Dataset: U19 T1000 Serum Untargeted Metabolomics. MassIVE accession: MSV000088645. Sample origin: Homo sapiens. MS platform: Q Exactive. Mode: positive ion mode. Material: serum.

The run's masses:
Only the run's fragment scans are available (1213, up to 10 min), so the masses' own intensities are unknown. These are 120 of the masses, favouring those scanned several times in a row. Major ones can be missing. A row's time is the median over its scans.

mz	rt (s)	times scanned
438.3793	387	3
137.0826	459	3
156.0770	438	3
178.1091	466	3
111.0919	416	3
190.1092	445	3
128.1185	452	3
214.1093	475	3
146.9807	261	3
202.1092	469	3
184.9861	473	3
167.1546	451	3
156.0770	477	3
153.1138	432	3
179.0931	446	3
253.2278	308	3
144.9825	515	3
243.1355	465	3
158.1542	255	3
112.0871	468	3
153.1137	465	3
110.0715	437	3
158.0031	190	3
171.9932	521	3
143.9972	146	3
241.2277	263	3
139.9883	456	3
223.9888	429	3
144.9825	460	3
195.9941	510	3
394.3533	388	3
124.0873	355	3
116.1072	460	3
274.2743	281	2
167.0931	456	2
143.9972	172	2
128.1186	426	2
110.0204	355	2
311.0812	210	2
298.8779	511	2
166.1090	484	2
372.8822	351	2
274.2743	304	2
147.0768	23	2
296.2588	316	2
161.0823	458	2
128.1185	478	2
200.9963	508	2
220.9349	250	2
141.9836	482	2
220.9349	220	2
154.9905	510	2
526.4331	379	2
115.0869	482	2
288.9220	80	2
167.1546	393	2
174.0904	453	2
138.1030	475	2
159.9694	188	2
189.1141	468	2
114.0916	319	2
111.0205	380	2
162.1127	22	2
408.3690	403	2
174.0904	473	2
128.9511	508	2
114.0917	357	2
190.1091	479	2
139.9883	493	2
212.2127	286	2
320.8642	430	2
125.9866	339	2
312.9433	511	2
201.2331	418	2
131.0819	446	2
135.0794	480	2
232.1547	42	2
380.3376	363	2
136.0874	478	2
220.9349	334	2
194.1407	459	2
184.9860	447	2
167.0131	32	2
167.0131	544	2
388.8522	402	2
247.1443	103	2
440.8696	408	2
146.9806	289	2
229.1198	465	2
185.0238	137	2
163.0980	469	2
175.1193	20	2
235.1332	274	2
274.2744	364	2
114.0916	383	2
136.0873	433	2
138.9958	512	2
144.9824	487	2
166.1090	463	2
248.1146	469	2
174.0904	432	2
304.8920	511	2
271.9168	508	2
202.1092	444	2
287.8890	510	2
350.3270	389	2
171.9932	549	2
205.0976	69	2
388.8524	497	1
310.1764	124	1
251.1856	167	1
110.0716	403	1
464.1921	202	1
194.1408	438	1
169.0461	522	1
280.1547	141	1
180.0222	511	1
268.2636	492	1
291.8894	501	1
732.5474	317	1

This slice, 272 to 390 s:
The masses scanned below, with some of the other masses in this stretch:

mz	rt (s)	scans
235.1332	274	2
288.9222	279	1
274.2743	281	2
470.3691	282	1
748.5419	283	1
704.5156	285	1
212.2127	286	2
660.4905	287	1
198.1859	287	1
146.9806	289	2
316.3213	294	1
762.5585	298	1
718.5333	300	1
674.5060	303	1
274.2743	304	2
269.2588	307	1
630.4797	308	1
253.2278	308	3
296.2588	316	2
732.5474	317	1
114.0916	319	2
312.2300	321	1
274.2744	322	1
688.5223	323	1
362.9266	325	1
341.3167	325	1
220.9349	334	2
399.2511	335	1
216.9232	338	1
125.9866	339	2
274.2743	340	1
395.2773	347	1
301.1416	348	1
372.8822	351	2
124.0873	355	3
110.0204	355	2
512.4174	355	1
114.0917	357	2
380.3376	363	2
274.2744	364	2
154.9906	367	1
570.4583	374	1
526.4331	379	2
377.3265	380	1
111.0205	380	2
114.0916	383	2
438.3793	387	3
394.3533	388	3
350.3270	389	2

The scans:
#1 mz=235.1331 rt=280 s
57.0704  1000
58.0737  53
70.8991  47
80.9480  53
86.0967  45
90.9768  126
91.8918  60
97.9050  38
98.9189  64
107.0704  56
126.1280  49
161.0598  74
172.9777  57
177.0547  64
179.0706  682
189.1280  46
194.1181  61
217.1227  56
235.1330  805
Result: Ion C14H19O3+, likely [M+H]+ of C14H18O3; structure open. (p = 0.94).
Possible structures for C14H18O3 [M+H]+ (probability):
- 7-tert-butyl-5,8-dihydroxy-3,4-dihydro-2H-naphthalen-1-one, CC(C)(C)c1cc(O)c2c(c1O)C(=O)CCC2: 0.09
- 1-(3-acetyl-5-tert-butyl-2-hydroxyphenyl)ethanone, CC(=O)c1cc(C(C)(C)C)cc(C(C)=O)c1O: 0.04
- CC(C)(C)c1cc(C(=O)O)c(O)c2c1CCC2: 0.04
- something else: 0.83
Peak formulas, by exact mass:
- 57.0704 C4H9+
- 107.0704 C4H11O3+
- 161.0598 C10H9O2+ loss of C4H10O
- 177.0547 C10H9O3+ loss of C4H10
- 179.0706 C10H11O3+ loss of C4H8
- 189.1280 C13H17O+ loss of CH2O2
- 217.1227 C14H17O2+ loss of H2O
- 235.1330 C14H19O3+ precursor

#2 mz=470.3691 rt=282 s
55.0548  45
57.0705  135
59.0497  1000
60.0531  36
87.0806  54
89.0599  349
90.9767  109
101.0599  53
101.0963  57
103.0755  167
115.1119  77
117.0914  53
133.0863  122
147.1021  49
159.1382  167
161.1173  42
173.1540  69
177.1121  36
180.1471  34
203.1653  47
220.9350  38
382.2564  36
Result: Ion C23H52NO8+, likely [M+NH4]+ of C23H48O8; structure open. (p = 0.96). Class: Organooxygen compounds.
Possible structures for C23H48O8 [M+NH4]+ (probability):
- CCCCOCCCOCCOCCOCCOCCOCCOCCOCCCC (in silico): 0.08
- CCCCCOCCOCCOCCOCCOCCOCCOCCOCCCC: 0.04
- something else: 0.88
Peak formulas, by exact mass:
- 55.0548 C4H7+
- 57.0705 C4H9+
- 59.0497 C3H7O+
- 87.0806 C5H11O+
- 89.0599 C4H9O2+
- 101.0599 C5H9O2+
- 101.0963 C6H13O+
- 103.0755 C5H11O2+
- 115.1119 C7H15O+
- 117.0914 C6H13O2+
- 133.0863 C6H13O3+
- 147.1021 C7H15O3+
- 159.1382 C9H19O2+
- 161.1173 C8H17O3+
- 173.1540 C10H21O2+
- 203.1653 C11H23O3+

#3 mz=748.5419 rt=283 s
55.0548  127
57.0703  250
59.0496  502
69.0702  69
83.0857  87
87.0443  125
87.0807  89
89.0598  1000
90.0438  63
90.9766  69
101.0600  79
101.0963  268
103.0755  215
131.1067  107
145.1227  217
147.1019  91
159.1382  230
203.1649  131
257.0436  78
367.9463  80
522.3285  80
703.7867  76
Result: Ion C36H78NO14+, likely [M+NH4]+ of C36H74O14; structure open. (p = 0.92). Class: Organooxygen compounds.
Peak formulas, by exact mass:
- 55.0548 C4H7+
- 57.0703 C4H9+
- 59.0496 C3H7O+
- 69.0702 C5H9+
- 83.0857 C6H11+
- 87.0443 C4H7O2+
- 87.0807 C5H11O+
- 89.0598 C4H9O2+
- 101.0600 C5H9O2+
- 101.0963 C6H13O+
- 103.0755 C5H11O2+
- 131.1067 C7H15O2+
- 145.1227 C8H17O2+
- 147.1019 C7H15O3+
- 159.1382 C9H19O2+
- 203.1649 C11H23O3+

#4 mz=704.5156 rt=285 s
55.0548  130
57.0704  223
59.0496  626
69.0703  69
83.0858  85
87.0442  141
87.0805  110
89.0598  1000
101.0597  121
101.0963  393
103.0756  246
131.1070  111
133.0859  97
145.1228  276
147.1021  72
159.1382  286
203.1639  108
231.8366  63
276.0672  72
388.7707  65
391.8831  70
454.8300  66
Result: Ion C34H74NO13+, likely [M+NH4]+ of C34H70O13; structure open. (p = 0.94). Class: Organooxygen compounds.
Peak formulas, by exact mass:
- 55.0548 C4H7+
- 57.0704 C4H9+
- 59.0496 C3H7O+
- 69.0703 C5H9+
- 83.0858 C6H11+
- 87.0442 C4H7O2+
- 87.0805 C5H11O+
- 89.0598 C4H9O2+
- 101.0597 C5H9O2+
- 101.0963 C6H13O+
- 103.0756 C5H11O2+
- 131.1070 C7H15O2+
- 133.0859 C6H13O3+
- 145.1228 C8H17O2+
- 147.1021 C7H15O3+
- 159.1382 C9H19O2+
- 203.1639 C11H23O3+

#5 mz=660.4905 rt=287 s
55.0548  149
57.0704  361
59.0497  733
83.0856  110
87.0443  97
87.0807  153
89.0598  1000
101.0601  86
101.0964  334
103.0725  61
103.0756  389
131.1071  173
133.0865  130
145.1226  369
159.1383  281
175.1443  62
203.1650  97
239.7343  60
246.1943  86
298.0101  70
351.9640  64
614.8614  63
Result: Ion C32H70NO12+, likely [M+NH4]+ of C32H66O12; structure open. (p = 0.96). Class: Organooxygen compounds.
Peak formulas, by exact mass:
- 55.0548 C4H7+
- 57.0704 C4H9+
- 59.0497 C3H7O+
- 83.0856 C6H11+
- 87.0443 C4H7O2+
- 87.0807 C5H11O+
- 89.0598 C4H9O2+
- 101.0601 C5H9O2+
- 101.0964 C6H13O+
- 103.0756 C5H11O2+
- 131.1071 C7H15O2+
- 133.0865 C6H13O3+
- 145.1226 C8H17O2+
- 159.1383 C9H19O2+
- 203.1650 C11H23O3+

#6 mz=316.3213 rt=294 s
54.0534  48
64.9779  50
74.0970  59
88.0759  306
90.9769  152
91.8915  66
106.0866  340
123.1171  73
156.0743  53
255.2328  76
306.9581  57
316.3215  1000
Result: The ion is C19H42NO2+. (p = 1.00).
Peak formulas, by exact mass:
- 123.1171 C9H15+
- 316.3215 C19H42NO2+ precursor

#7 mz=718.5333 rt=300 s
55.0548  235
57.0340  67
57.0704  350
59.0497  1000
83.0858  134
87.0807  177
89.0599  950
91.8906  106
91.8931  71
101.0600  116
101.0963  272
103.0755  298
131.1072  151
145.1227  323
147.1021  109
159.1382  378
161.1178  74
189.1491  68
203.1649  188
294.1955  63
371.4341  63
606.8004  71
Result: Ion C35H76NO13+, likely [M+NH4]+ of C35H72O13; structure open. (p = 0.94). Class: Organooxygen compounds.
Peak formulas, by exact mass:
- 55.0548 C4H7+
- 57.0340 C3H5O+
- 57.0704 C4H9+
- 59.0497 C3H7O+
- 83.0858 C6H11+
- 87.0807 C5H11O+
- 89.0599 C4H9O2+
- 101.0600 C5H9O2+
- 101.0963 C6H13O+
- 103.0755 C5H11O2+
- 131.1072 C7H15O2+
- 145.1227 C8H17O2+
- 147.1021 C7H15O3+
- 159.1382 C9H19O2+
- 161.1178 C8H17O3+
- 189.1491 C10H21O3+
- 203.1649 C11H23O3+

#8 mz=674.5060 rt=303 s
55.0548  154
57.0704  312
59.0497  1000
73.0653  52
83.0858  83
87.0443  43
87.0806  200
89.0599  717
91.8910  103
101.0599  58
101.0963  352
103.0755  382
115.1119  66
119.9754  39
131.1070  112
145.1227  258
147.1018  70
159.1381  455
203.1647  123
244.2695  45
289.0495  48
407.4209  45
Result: Ion C33H72NO12+, likely [M+NH4]+ of C33H68O12; structure open. (p = 0.91). Class: Organooxygen compounds.
Peak formulas, by exact mass:
- 55.0548 C4H7+
- 57.0704 C4H9+
- 59.0497 C3H7O+
- 73.0653 C4H9O+
- 83.0858 C6H11+
- 87.0443 C4H7O2+
- 87.0806 C5H11O+
- 89.0599 C4H9O2+
- 101.0599 C5H9O2+
- 101.0963 C6H13O+
- 103.0755 C5H11O2+
- 115.1119 C7H15O+
- 131.1070 C7H15O2+
- 145.1227 C8H17O2+
- 147.1018 C7H15O3+
- 159.1381 C9H19O2+
- 203.1647 C11H23O3+

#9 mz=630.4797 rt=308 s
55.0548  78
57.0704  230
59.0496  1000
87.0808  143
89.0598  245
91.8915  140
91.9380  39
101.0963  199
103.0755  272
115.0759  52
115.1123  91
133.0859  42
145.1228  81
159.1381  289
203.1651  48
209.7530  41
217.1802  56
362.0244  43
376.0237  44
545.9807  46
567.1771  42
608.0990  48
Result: Ion C31H68NO11+, likely [M+NH4]+ of C31H64O11; structure open. (p = 0.94). Class: Organooxygen compounds.
Peak formulas, by exact mass:
- 55.0548 C4H7+
- 57.0704 C4H9+
- 59.0496 C3H7O+
- 87.0808 C5H11O+
- 89.0598 C4H9O2+
- 101.0963 C6H13O+
- 103.0755 C5H11O2+
- 115.0759 C6H11O2+
- 115.1123 C7H15O+
- 133.0859 C6H13O3+
- 145.1228 C8H17O2+
- 159.1381 C9H19O2+
- 203.1651 C11H23O3+
- 217.1802 C12H25O3+

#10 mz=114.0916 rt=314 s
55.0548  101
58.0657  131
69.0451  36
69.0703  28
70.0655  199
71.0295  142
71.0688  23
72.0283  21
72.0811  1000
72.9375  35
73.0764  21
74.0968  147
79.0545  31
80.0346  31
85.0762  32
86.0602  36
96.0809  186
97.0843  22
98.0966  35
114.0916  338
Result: The ion is C6H12NO+. (p = 1.00).
Peak formulas, by exact mass:
- 55.0548 C4H7+ loss of C2H5NO
- 58.0657 C3H8N+ loss of C3H4O
- 70.0655 C4H8N+ loss of C2H4O
- 72.0811 C4H10N+ loss of C2H2O
- 96.0809 C6H10N+ loss of H2O
- 114.0916 C6H12NO+ precursor

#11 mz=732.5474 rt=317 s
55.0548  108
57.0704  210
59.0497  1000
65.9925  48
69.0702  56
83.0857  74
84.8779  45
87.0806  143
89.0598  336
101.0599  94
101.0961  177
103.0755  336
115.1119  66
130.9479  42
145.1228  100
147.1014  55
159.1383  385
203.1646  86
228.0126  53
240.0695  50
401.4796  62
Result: Ion C36H78NO13+, likely [M+NH4]+ of C36H74O13; structure open. (p = 0.93). Class: Organooxygen compounds.
Peak formulas, by exact mass:
- 55.0548 C4H7+
- 57.0704 C4H9+
- 59.0497 C3H7O+
- 69.0702 C5H9+
- 83.0857 C6H11+
- 87.0806 C5H11O+
- 89.0598 C4H9O2+
- 101.0599 C5H9O2+
- 101.0961 C6H13O+
- 103.0755 C5H11O2+
- 115.1119 C7H15O+
- 145.1228 C8H17O2+
- 147.1014 C7H15O3+
- 159.1383 C9H19O2+
- 203.1646 C11H23O3+

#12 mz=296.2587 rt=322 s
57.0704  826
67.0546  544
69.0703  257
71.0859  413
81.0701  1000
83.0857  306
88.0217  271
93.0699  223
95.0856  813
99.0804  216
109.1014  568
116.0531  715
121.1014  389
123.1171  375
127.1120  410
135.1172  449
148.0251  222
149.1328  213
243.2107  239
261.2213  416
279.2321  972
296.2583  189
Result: The ion is C18H34NO2+. (p = 1.00).
Peak formulas, by exact mass:
- 57.0704 C4H9+
- 67.0546 C5H7+
- 69.0703 C5H9+
- 71.0859 C5H11+
- 81.0701 C6H9+
- 83.0857 C6H11+
- 93.0699 C7H9+
- 95.0856 C7H11+
- 99.0804 C6H11O+
- 109.1014 C8H13+
- 121.1014 C9H13+
- 123.1171 C9H15+
- 127.1120 C8H15O+
- 135.1172 C10H15+
- 149.1328 C11H17+
- 243.2107 C18H27+ loss of 2 H2O + NH3
- 261.2213 C18H29O+ loss of H2O + NH3
- 279.2321 C18H31O2+ loss of NH3
- 296.2583 C18H34NO2+ precursor

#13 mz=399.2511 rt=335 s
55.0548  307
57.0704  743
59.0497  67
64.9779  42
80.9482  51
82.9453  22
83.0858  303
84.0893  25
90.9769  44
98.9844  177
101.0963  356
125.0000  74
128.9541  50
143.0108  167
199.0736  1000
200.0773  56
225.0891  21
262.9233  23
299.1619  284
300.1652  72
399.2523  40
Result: Best structure, with high confidence: Tri(butoxyethyl)phosphate, CCCCOCCOP(=O)(OCCOCCCC)OCCOCCCC (C18H39O7P, [M+H]+). (p = 0.96). Class: Organic phosphoric acids and derivatives.
Possible structures for C18H39O7P [M+H]+ (probability):
- Tri(butoxyethyl)phosphate, CCCCOCCOP(=O)(OCCOCCCC)OCCOCCCC: 0.96
- something else: 0.04
Peak formulas, by exact mass:
- 55.0548 C4H7+
- 57.0704 C4H9+ (*CCCC)
- 59.0497 C3H7O+
- 83.0858 C6H11+
- 98.9844 H4O4P+
- 101.0963 C6H13O+ (*CCOCCCC)
- 125.0000 C2H6O4P+
- 143.0108 C2H8O5P+
- 199.0736 C6H16O5P+
- 299.1619 C12H28O6P+ (*OP(=O)(OCCOCCCC)OCCOCCCC)
- 399.2523 C18H40O7P+ precursor

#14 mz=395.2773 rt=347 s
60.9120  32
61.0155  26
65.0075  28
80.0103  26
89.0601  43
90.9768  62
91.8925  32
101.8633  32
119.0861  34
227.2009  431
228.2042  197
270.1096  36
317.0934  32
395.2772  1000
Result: Ion C21H40NaO5+, likely [M+Na]+ of C21H40O5; structure open. This ion alone may not settle the call. (p = 0.92).
Peak formulas, by exact mass:
- 119.0861 C9H11+
- 227.2009 C14H27O2+
- 395.2772 C21H40NaO5+ precursor

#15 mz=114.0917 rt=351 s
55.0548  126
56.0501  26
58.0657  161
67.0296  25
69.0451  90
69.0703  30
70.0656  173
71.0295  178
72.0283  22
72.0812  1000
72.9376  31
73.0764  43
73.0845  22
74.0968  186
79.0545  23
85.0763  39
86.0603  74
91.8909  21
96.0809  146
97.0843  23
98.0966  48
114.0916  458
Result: The ion is C6H12NO+. (p = 1.00).
Peak formulas, by exact mass:
- 55.0548 C4H7+ loss of C2H5NO
- 58.0657 C3H8N+ loss of C3H4O
- 70.0656 C4H8N+ loss of C2H4O
- 72.0812 C4H10N+ loss of C2H2O
- 86.0603 C4H8NO+ loss of C2H4
- 96.0809 C6H10N+ loss of H2O
- 114.0916 C6H12NO+ precursor

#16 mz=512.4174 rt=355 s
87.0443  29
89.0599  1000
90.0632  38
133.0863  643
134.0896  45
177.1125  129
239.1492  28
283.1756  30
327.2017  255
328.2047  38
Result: Ion C26H58NO8+, likely [M+NH4]+ of C26H54O8; structure open. (p = 0.96). Class: Organooxygen compounds.
Peak formulas, by exact mass:
- 89.0599 C4H9O2+
- 133.0863 C6H13O3+
- 177.1125 C8H17O4+
- 327.2017 C14H31O8+

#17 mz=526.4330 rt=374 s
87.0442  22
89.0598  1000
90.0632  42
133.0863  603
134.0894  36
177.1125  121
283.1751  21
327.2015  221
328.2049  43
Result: Ion C27H60NO8+, likely [M+NH4]+ of C27H56O8; structure open. (p = 0.99). Class: Organooxygen compounds.
Possible structures for C27H56O8 [M+NH4]+ (probability):
- CCCCCCCCCCCCCOCCOCCOCCOCCOCCOCCOCCO: 0.19
- CCCCCCCCCCCC(C)OCCOCCOCCOCCOCCOCCOCCO (in silico): 0.10
- something else: 0.71
Peak formulas, by exact mass:
- 327.2015 C14H31O8+

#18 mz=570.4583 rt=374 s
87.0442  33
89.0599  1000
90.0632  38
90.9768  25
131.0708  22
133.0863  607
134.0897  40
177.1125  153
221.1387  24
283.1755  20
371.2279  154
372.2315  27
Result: Ion C29H64NO9+, likely [M+NH4]+ of C29H60O9; structure open. (p = 0.96). Class: Organooxygen compounds.
Possible structures for C29H60O9 [M+NH4]+ (probability):
- CCCCCCCCCCCC(C)OCCOCCOCCOCCOCCOCCOCCOCCO: 0.26
- CCCCCCCCCCCCCOCCOCCOCCOCCOCCOCCOCCOCCO: 0.14
- CCCCCCCCCCC(CC)OCCOCCOCCOCCOCCOCCOCCOCCO (in silico): 0.04
- CCCCCCC(CCCCCC)OCCOCCOCCOCCOCCOCCOCCOCCO (in silico): 0.03
- something else: 0.53
Peak formulas, by exact mass:
- 89.0599 C4H9O2+
- 133.0863 C6H13O3+
- 177.1125 C8H17O4+
- 371.2279 C16H35O9+

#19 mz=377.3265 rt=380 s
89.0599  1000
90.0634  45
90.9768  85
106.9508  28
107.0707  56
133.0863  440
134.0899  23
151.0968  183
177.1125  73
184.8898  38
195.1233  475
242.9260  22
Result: Ion C21H45O5+, likely [M+H]+ of C21H44O5; structure open. (p = 0.99). Class: Organooxygen compounds.
Possible structures for C21H44O5 [M+H]+ (probability):
- 2-[2-[2-(2-tridecoxyethoxy)ethoxy]ethoxy]ethanol, CCCCCCCCCCCCCOCCOCCOCCOCCO: 0.46
- 2-[2-[2-[2-(11-methyldodecoxy)ethoxy]ethoxy]ethoxy]ethanol, CC(C)CCCCCCCCCCOCCOCCOCCOCCO: 0.03
- something else: 0.51
Peak formulas, by exact mass:
- 107.0707 C4H11O3+
- 151.0968 C6H15O4+
- 195.1233 C8H19O5+

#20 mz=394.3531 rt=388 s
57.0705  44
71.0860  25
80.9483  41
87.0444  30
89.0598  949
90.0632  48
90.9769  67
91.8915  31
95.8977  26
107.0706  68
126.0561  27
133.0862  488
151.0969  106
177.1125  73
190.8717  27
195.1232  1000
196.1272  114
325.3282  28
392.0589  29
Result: Ion C21H48NO5+, likely [M+NH4]+ of C21H44O5; structure open. (p = 0.98). Class: Organooxygen compounds.
Possible structures for C21H44O5 [M+NH4]+ (probability):
- 2-[2-[2-(2-tridecoxyethoxy)ethoxy]ethoxy]ethanol, CCCCCCCCCCCCCOCCOCCOCCOCCO: 0.13
- 2-[2-[2-(2-tridecan-7-yloxyethoxy)ethoxy]ethoxy]ethanol, CCCCCCC(CCCCCC)OCCOCCOCCOCCO: 0.06
- CCCCCCCCCCCC(C)OCCOCCOCCOCCO (in silico): 0.04
- something else: 0.77
Peak formulas, by exact mass:
- 57.0705 C4H9+
- 107.0706 C4H11O3+
- 151.0969 C6H15O4+
- 195.1232 C8H19O5+

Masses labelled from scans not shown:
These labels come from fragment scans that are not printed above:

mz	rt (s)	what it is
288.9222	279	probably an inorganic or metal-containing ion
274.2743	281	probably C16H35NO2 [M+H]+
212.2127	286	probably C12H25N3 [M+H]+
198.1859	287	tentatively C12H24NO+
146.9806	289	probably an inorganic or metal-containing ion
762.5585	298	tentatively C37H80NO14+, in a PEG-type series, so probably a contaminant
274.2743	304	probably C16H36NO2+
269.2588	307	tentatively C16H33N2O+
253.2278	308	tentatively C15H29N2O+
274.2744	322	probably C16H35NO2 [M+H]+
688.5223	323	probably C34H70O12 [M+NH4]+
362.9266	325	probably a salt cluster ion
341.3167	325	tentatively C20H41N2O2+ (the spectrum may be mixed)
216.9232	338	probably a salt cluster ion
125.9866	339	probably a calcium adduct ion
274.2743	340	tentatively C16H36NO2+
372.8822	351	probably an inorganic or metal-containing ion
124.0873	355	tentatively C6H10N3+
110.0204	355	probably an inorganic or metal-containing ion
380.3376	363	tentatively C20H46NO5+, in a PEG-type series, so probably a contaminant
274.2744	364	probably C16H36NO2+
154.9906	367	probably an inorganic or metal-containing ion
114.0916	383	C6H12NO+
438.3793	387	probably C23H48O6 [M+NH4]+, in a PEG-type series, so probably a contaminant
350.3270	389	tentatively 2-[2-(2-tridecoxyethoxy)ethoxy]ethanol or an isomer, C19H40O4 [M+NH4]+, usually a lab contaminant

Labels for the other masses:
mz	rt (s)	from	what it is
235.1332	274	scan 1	probably C14H18O3 [M+H]+
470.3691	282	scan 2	probably C23H48O8 [M+NH4]+
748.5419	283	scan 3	probably C36H74O14 [M+NH4]+
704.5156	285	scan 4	probably C34H70O13 [M+NH4]+
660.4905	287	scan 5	probably C32H66O12 [M+NH4]+
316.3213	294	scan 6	C19H42NO2+
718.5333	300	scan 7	probably C35H72O13 [M+NH4]+, in a PEG-type series, so probably a contaminant
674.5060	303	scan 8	probably C33H68O12 [M+NH4]+, in a PEG-type series, so probably a contaminant
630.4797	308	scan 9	probably C31H64O11 [M+NH4]+, in a PEG-type series, so probably a contaminant
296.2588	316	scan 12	C18H34NO2+
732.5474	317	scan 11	probably C36H74O13 [M+NH4]+
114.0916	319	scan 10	C6H12NO+
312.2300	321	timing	probably [M+K]+ of the molecule that gives 274.2744 (C16H35NO2)
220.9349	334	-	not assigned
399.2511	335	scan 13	Tri(butoxyethyl)phosphate, C18H39O7P [M+H]+, usually a lab contaminant
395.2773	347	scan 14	probably C21H40O5 [M+Na]+
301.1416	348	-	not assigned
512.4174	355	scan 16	probably C26H54O8 [M+NH4]+, in a PEG-type series, so probably a contaminant
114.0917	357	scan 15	C6H12NO+
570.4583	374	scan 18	probably C29H60O9 [M+NH4]+, in a PEG-type series, so probably a contaminant
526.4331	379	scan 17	probably C27H56O8 [M+NH4]+, in a PEG-type series, so probably a contaminant
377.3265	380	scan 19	probably C21H44O5 [M+H]+
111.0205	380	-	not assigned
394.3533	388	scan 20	probably C21H44O5 [M+NH4]+, in a PEG-type series, so probably a contaminant

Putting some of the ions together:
- At 322 s, 2 masses probably come from one molecule, C16H35NO2: 274.2744 [M+H]+ and 312.2300 [M+K]+.